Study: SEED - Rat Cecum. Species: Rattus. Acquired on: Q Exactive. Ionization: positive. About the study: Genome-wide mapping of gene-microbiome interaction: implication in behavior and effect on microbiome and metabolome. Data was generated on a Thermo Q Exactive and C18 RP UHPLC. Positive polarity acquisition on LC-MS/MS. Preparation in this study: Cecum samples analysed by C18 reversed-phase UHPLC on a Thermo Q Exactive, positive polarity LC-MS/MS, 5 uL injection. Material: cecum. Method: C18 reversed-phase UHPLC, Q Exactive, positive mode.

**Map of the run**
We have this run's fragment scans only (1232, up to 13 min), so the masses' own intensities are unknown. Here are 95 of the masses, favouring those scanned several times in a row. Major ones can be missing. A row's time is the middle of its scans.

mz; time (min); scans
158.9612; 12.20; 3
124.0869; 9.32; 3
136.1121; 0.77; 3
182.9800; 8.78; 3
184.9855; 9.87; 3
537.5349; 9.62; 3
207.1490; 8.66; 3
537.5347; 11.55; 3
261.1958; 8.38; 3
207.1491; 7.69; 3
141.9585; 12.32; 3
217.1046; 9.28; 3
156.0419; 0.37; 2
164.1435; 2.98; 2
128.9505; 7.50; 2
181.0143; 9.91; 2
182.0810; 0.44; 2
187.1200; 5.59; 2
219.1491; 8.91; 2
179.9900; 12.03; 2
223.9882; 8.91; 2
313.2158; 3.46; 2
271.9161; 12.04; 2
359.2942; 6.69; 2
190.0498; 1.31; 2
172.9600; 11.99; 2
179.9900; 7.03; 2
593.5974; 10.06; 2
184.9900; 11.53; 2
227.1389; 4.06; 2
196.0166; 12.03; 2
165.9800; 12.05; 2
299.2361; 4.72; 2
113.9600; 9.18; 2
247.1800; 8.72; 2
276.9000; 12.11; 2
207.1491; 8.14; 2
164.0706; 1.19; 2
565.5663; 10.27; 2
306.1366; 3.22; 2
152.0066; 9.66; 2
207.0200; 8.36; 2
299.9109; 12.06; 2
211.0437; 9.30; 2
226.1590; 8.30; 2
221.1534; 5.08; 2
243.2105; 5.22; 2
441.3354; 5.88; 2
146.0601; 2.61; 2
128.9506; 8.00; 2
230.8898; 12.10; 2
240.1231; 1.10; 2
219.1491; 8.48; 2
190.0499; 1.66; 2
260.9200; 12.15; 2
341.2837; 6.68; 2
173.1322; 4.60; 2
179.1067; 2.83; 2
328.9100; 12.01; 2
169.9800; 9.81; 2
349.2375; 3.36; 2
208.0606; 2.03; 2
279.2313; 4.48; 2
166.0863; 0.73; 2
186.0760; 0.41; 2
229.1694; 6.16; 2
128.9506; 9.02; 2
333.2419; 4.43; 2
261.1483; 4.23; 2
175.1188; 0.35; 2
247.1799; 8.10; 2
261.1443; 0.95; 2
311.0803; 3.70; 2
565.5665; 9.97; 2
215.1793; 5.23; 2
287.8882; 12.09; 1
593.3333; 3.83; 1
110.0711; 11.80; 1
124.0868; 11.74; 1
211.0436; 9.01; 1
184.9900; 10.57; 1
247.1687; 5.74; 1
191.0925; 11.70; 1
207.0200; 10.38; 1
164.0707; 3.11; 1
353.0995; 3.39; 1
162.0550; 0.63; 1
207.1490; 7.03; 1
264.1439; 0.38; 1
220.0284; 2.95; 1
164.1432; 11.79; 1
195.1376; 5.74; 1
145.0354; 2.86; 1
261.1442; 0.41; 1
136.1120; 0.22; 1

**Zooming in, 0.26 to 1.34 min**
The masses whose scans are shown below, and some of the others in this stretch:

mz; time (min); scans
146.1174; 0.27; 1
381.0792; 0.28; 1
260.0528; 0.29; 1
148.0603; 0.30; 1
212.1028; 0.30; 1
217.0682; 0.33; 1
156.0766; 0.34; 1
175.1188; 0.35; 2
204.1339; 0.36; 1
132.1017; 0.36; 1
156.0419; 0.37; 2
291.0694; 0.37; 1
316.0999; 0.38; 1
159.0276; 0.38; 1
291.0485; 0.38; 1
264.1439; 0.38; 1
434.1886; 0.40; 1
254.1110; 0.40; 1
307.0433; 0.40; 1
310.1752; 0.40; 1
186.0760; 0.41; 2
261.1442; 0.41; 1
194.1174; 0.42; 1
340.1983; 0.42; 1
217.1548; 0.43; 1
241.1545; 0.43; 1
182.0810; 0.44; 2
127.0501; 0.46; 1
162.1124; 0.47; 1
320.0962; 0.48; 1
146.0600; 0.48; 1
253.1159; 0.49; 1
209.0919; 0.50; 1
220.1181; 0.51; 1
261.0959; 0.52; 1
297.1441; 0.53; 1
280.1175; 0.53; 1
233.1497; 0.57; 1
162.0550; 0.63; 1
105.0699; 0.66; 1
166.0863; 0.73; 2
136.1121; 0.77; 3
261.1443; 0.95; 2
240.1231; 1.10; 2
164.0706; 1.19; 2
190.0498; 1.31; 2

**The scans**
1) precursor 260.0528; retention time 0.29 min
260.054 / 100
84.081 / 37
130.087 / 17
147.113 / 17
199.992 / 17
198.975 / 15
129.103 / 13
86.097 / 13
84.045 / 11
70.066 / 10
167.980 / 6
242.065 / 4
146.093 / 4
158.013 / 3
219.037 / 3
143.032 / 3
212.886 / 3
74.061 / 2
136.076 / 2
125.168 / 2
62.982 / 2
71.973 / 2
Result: Ion formula probably C11H11NNaO5+. Another ion of the same compound would help confirm this.

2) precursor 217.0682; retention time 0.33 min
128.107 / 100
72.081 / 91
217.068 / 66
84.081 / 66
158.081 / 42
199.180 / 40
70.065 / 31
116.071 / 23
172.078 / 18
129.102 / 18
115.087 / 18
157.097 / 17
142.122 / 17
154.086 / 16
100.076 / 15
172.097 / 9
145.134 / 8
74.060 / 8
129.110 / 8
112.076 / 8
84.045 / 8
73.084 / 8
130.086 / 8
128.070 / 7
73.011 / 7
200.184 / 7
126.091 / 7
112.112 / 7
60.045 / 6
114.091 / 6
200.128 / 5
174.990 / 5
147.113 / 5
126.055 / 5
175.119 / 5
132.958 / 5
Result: By mass alone: 112.076 C6H10NO+, 84.045 C4H6NO+, 74.060 C3H8NO+, 70.065 C4H8N+. Formula: undetermined. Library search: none.

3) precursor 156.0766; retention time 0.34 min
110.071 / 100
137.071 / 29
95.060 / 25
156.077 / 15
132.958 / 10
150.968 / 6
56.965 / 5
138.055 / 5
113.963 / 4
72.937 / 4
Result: Likely histidine, NC(Cc1c[nH]cn1)C(=O)O (C6H9N3O2, [M+H]+). Likely class: Carboxylic acids and derivatives.
Candidates for C6H9N3O2 [M+H]+, with the chance of each: histidine, NC(Cc1c[nH]cn1)C(=O)O 0.81 | none of these 0.19
Peak assignments: 156.077 = C6H10N3O2+ (precursor) | 110.071 = C5H8N3+ histidine immonium | 95.060 = C5H7N2+ loss of CH3NO2

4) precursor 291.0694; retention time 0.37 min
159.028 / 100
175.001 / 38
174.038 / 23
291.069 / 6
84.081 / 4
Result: Likely Inosine, O=c1nc[nH]c2c1ncn2C1OC(CO)C(O)C1O (C10H12N4O5, [M+Na]+). Likely class: Purine nucleosides.
Candidates for C10H12N4O5 [M+Na]+, with the chance of each: Inosine, O=c1nc[nH]c2c1ncn2C1OC(CO)C(O)C1O 0.81 | none of these 0.19
Peak assignments: 291.069 = C10H12N4NaO5+ (precursor) | 174.038 = C4H6N4O4+• | 159.028 = C5H4N4NaO+ | 84.081 = C5H10N+

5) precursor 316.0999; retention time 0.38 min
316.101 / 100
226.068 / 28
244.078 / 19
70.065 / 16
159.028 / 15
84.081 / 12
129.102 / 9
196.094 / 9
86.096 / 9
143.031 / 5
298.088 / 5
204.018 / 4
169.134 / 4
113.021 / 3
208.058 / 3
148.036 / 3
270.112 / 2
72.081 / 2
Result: [M+Na]+ of C11H19NO8; best candidate, uncertain: N-Acetylmuramic Acid, CC(=O)NC1C(O)OC(CO)C(O)C1OC(C)C(=O)O. Likely class: Organooxygen compounds.
Candidates for C11H19NO8 [M+Na]+, with the chance of each: N-Acetylmuramic Acid, CC(=O)NC1C(O)OC(CO)C(O)C1OC(C)C(=O)O 0.75 | none of these 0.25
Peak assignments: 316.101 = C11H19NNaO8+ (precursor) | 226.068 = C8H13NNaO5+ loss of C3H6O3 | 208.058 = C8H11NNaO4+ | 196.094 = C8H15NNaO3+ | 159.028 = C6H7O5+ | 148.036 = C6H7NNaO2+ | 143.031 = C4H8NaO4+ | 113.021 = C3H6NaO3+ | 86.096 = C5H12N+ | 84.081 = C5H10N+ | 72.081 = C4H10N+ | 70.065 = C4H8N+

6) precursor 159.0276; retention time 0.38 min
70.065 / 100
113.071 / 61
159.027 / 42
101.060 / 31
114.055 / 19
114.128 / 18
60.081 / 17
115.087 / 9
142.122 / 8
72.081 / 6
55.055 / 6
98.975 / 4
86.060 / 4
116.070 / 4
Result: Ion formula probably C5H4N4NaO+. May be an in-source fragment. Some main peaks are unassigned, so the spectrum may be mixed.

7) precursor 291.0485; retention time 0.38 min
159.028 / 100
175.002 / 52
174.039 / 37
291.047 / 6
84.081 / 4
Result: Ranked ion formulas (unconfirmed): C8H12N4O6P+, score 0.41. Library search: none.

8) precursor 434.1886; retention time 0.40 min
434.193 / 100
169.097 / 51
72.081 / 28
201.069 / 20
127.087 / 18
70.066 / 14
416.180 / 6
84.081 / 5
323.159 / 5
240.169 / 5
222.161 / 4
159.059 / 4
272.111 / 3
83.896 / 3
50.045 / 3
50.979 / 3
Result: By mass alone: 169.097 C8H13N2O2+, 127.087 C6H11N2O+, 84.081 C5H10N+, 72.081 C4H10N+. Formula: undetermined. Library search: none.

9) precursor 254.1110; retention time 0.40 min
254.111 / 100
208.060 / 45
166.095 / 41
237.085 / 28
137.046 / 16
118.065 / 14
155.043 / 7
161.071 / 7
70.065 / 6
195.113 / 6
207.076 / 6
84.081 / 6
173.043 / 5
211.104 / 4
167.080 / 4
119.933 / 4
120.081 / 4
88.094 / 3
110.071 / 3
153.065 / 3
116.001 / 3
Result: Ion formula probably C9H17N3NaO4+. Another ion of the same compound would help confirm this.
Peak assignments: 254.111 = C9H17N3NaO4+ (precursor) | 237.085 = C9H14N2NaO4+ loss of NH3 | 167.080 = C6H12N2NaO2+ loss of C3H5NO2 | 166.095 = C6H13N3NaO+ loss of C3H4O3 | 161.071 = C9H9N2O+ | 155.043 = C4H8N2NaO3+ loss of C5H9NO | 153.065 = C7H9N2O2+ | 120.081 = C8H10N+ | 118.065 = C8H8N+ | 110.071 = C5H8N3+ | 84.081 = C5H10N+ | 70.065 = C4H8N+

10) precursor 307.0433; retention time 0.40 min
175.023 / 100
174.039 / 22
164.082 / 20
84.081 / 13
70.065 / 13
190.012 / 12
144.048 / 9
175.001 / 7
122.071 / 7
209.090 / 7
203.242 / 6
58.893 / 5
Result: Comes out with scan 4, and together they fit one molecule, C10H12N4O5, as [M+Na]+ there and [M+K]+ here. Without that clue: By mass alone: 122.071 C6H8N3+, 84.081 C5H10N+, 70.065 C4H8N+. Ranked ion formulas (unconfirmed): C8H12N4O7P+, score 0.41. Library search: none.

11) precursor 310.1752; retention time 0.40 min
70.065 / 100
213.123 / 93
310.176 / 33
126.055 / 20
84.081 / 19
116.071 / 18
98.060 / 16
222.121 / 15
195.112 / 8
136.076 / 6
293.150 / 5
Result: [M+H]+ of C15H23N3O4; probably Pro-Pro-Pro, O=C(O)C1CCCN1C(=O)C1CCCN1C(=O)C1CCCN1 or a near isomer. Likely class: Polypeptides.
Peak assignments: 310.176 = C15H24N3O4+ (precursor) | 213.123 = C10H17N2O3+ loss of C5H7NO | 195.112 = C10H15N2O2+ | 136.076 = C8H10NO+ | 126.055 = C6H8NO2+ | 116.071 = C5H10NO2+ | 98.060 = C5H8NO+ | 84.081 = C5H10N+ | 70.065 = C4H8N+

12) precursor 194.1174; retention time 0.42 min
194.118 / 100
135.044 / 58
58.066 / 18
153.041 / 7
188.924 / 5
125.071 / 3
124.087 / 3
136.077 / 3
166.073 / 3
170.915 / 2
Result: Likely formula C11H15NO2 ([M+H]+, ion C11H16NO2+). This scan alone may not settle the call.
Candidates for C11H15NO2 [M+H]+, with the chance of each: 1,3-Benzodioxolylbutanamine, CCC(N)Cc1ccc2c(c1)OCO2 0.10 | none of these 0.90
Peak assignments: 194.118 = C11H16NO2+ (precursor) | 135.044 = C8H7O2+ loss of C3H9N | 58.066 = C3H8N+

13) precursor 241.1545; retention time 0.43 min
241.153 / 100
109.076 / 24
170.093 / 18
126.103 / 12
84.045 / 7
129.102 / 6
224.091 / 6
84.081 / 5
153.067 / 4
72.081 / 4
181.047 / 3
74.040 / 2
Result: Ion formula probably C12H21N2O3+. This scan alone may not settle the call.
Peak assignments: 241.153 = C12H21N2O3+ (precursor) | 129.102 = C6H13N2O+ | 109.076 = C6H9N2+ | 84.081 = C5H10N+ | 84.045 = C4H6NO+ | 72.081 = C4H10N+

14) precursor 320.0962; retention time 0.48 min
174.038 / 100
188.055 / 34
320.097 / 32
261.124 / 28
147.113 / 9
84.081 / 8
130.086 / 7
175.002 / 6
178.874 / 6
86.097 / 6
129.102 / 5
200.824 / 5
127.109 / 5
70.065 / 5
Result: Tentatively 2-O-Methylguanosine, COC1C(O)C(CO)OC1n1cnc2c(=O)[nH]c(N)nc21 or a related isomer (C11H15N5O5, [M+Na]+).
Candidates for C11H15N5O5 [M+Na]+, with the chance of each: 2-O-Methylguanosine, COC1C(O)C(CO)OC1n1cnc2c(=O)[nH]c(N)nc21 0.24 | CC1(O)C(O)C(CO)OC1n1cnc2c(=O)[nH]c(N)nc21 0.11 | 3'-O-Methylguanosine, COC1C(CO)OC(n2cnc3c(=O)nc(N)[nH]c32)C1O 0.08 | none of these 0.57
Peak assignments: 320.097 = C11H15N5NaO5+ (precursor) | 188.055 = C6H7N5NaO+ | 174.038 = C5H5N5NaO+ | 130.086 = C6H12NO2+ | 129.102 = C6H13N2O+ | 86.097 = C5H12N+ | 84.081 = C5H10N+ | 70.065 = C4H8N+

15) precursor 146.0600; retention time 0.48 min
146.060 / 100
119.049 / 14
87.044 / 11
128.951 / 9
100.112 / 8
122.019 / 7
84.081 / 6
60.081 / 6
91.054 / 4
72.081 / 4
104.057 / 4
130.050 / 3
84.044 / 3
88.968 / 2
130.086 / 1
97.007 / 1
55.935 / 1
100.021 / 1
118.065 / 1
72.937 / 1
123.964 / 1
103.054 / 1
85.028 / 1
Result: Ion formula probably C9H8NO+. This scan alone may not settle the call.

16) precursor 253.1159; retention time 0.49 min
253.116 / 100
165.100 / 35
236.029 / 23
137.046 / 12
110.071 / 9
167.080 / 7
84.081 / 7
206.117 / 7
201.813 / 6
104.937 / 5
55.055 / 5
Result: The ion is C10H18N2NaO4+. This scan alone may not settle the call.
Peak assignments: 253.116 = C10H18N2NaO4+ (precursor) | 167.080 = C6H12N2NaO2+ loss of C4H6O2 | 165.100 = C7H14N2NaO+ loss of C3H4O3 | 137.046 = C7H7NO2+• | 84.081 = C5H10N+ | 55.055 = C4H7+

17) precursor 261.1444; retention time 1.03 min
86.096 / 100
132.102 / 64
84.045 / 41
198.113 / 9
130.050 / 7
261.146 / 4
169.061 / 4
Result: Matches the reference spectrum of gamma-Glutamylleucine. Formula C11H20N2O5, ion [M+H]+, structure CC(C)CC(N=C(O)CCC(N)C(=O)O)C(=O)O. Isomers are not excluded. (Organic acids and derivatives / Carboxylic acids and derivatives).
Peak assignments: 261.146 = C11H21N2O5+ (precursor) | 198.113 = C10H16NO3+ loss of CH5NO2 | 132.102 = C6H14NO2+ | 130.050 = C5H8NO3+ | 86.096 = C5H12N+ | 84.045 = C4H6NO+

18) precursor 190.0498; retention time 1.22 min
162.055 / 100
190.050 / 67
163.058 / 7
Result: Likely formula C10H7NO3 ([M+H]+, ion C10H8NO3+).
Candidates for C10H7NO3 [M+H]+, with the chance of each: Kynurenic acid, O=C(O)c1cc(=O)c2ccccc2[nH]1 0.38 | (8-hydroxyquinolin-2-yl) formate, O=COc1ccc2cccc(O)c2n1 0.06 | none of these 0.56
Peak assignments: 190.050 = C10H8NO3+ (precursor) | 162.055 = C9H8NO2+ loss of CO

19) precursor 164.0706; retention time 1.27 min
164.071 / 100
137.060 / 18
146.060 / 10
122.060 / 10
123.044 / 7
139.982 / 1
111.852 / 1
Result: The ion is C9H10NO2+.
Peak assignments: 164.071 = C9H10NO2+ (precursor) | 146.060 = C9H8NO+ loss of H2O | 137.060 = C8H9O2+ loss of HCN | 123.044 = C7H7O2+ loss of C2H3N | 122.060 = C7H8NO+ loss of C2H2O

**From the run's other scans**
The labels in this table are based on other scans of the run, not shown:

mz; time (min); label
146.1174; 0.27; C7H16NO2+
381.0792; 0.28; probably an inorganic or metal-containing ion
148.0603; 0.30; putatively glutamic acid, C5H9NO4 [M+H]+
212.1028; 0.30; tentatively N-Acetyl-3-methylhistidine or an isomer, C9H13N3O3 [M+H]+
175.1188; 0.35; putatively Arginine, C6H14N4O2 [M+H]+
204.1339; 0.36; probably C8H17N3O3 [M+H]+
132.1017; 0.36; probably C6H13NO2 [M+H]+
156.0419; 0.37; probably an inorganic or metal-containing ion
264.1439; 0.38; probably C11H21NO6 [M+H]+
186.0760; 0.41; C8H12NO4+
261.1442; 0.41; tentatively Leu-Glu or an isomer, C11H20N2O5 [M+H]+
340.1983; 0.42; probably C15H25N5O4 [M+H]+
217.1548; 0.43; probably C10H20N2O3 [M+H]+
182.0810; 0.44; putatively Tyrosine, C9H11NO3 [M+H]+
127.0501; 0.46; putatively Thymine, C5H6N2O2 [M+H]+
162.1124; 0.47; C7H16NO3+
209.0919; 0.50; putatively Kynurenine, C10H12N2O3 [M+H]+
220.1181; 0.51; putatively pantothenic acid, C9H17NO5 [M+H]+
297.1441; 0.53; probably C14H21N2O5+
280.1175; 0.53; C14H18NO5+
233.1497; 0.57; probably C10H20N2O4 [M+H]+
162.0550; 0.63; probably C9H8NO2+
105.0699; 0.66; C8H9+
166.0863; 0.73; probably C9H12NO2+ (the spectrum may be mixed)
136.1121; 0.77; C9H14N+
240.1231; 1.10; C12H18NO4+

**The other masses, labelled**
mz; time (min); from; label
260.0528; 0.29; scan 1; tentatively C11H11NNaO5+
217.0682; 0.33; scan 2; not assigned
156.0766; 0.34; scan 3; likely histidine, C6H9N3O2 [M+H]+
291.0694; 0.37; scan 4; likely Inosine, C10H12N4O5 [M+Na]+
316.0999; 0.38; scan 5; tentatively N-Acetylmuramic Acid, C11H19NO8 [M+Na]+
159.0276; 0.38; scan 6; tentatively C5H4N4NaO+ (the spectrum may be mixed)
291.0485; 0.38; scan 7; not assigned
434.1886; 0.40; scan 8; not assigned
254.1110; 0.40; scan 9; tentatively C9H17N3NaO4+
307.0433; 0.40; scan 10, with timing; probably [M+K]+ of the molecule that gives 291.0694 (likely Inosine)
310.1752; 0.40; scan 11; likely Pro-Pro-Pro or an isomer, C15H23N3O4 [M+H]+
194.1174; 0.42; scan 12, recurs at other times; probably C11H15NO2 [M+H]+ (perhaps background, or a peak's tail)
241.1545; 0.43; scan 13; tentatively C12H21N2O3+
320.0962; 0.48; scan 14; tentatively 2-O-Methylguanosine or an isomer, C11H15N5O5 [M+Na]+
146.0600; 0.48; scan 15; tentatively C9H8NO+
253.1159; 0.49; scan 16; probably C10H18N2NaO4+
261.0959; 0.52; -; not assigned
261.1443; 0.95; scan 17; putatively gamma-Glutamylleucine or an isomer, C11H20N2O5 [M+H]+
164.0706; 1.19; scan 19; C9H10NO2+
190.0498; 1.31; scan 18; probably C10H7NO3 [M+H]+

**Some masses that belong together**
- At 0.37 min, 2 masses probably come from one molecule, likely Inosine (C10H12N4O5): 291.0694 [M+Na]+ and 307.0433 [M+K]+.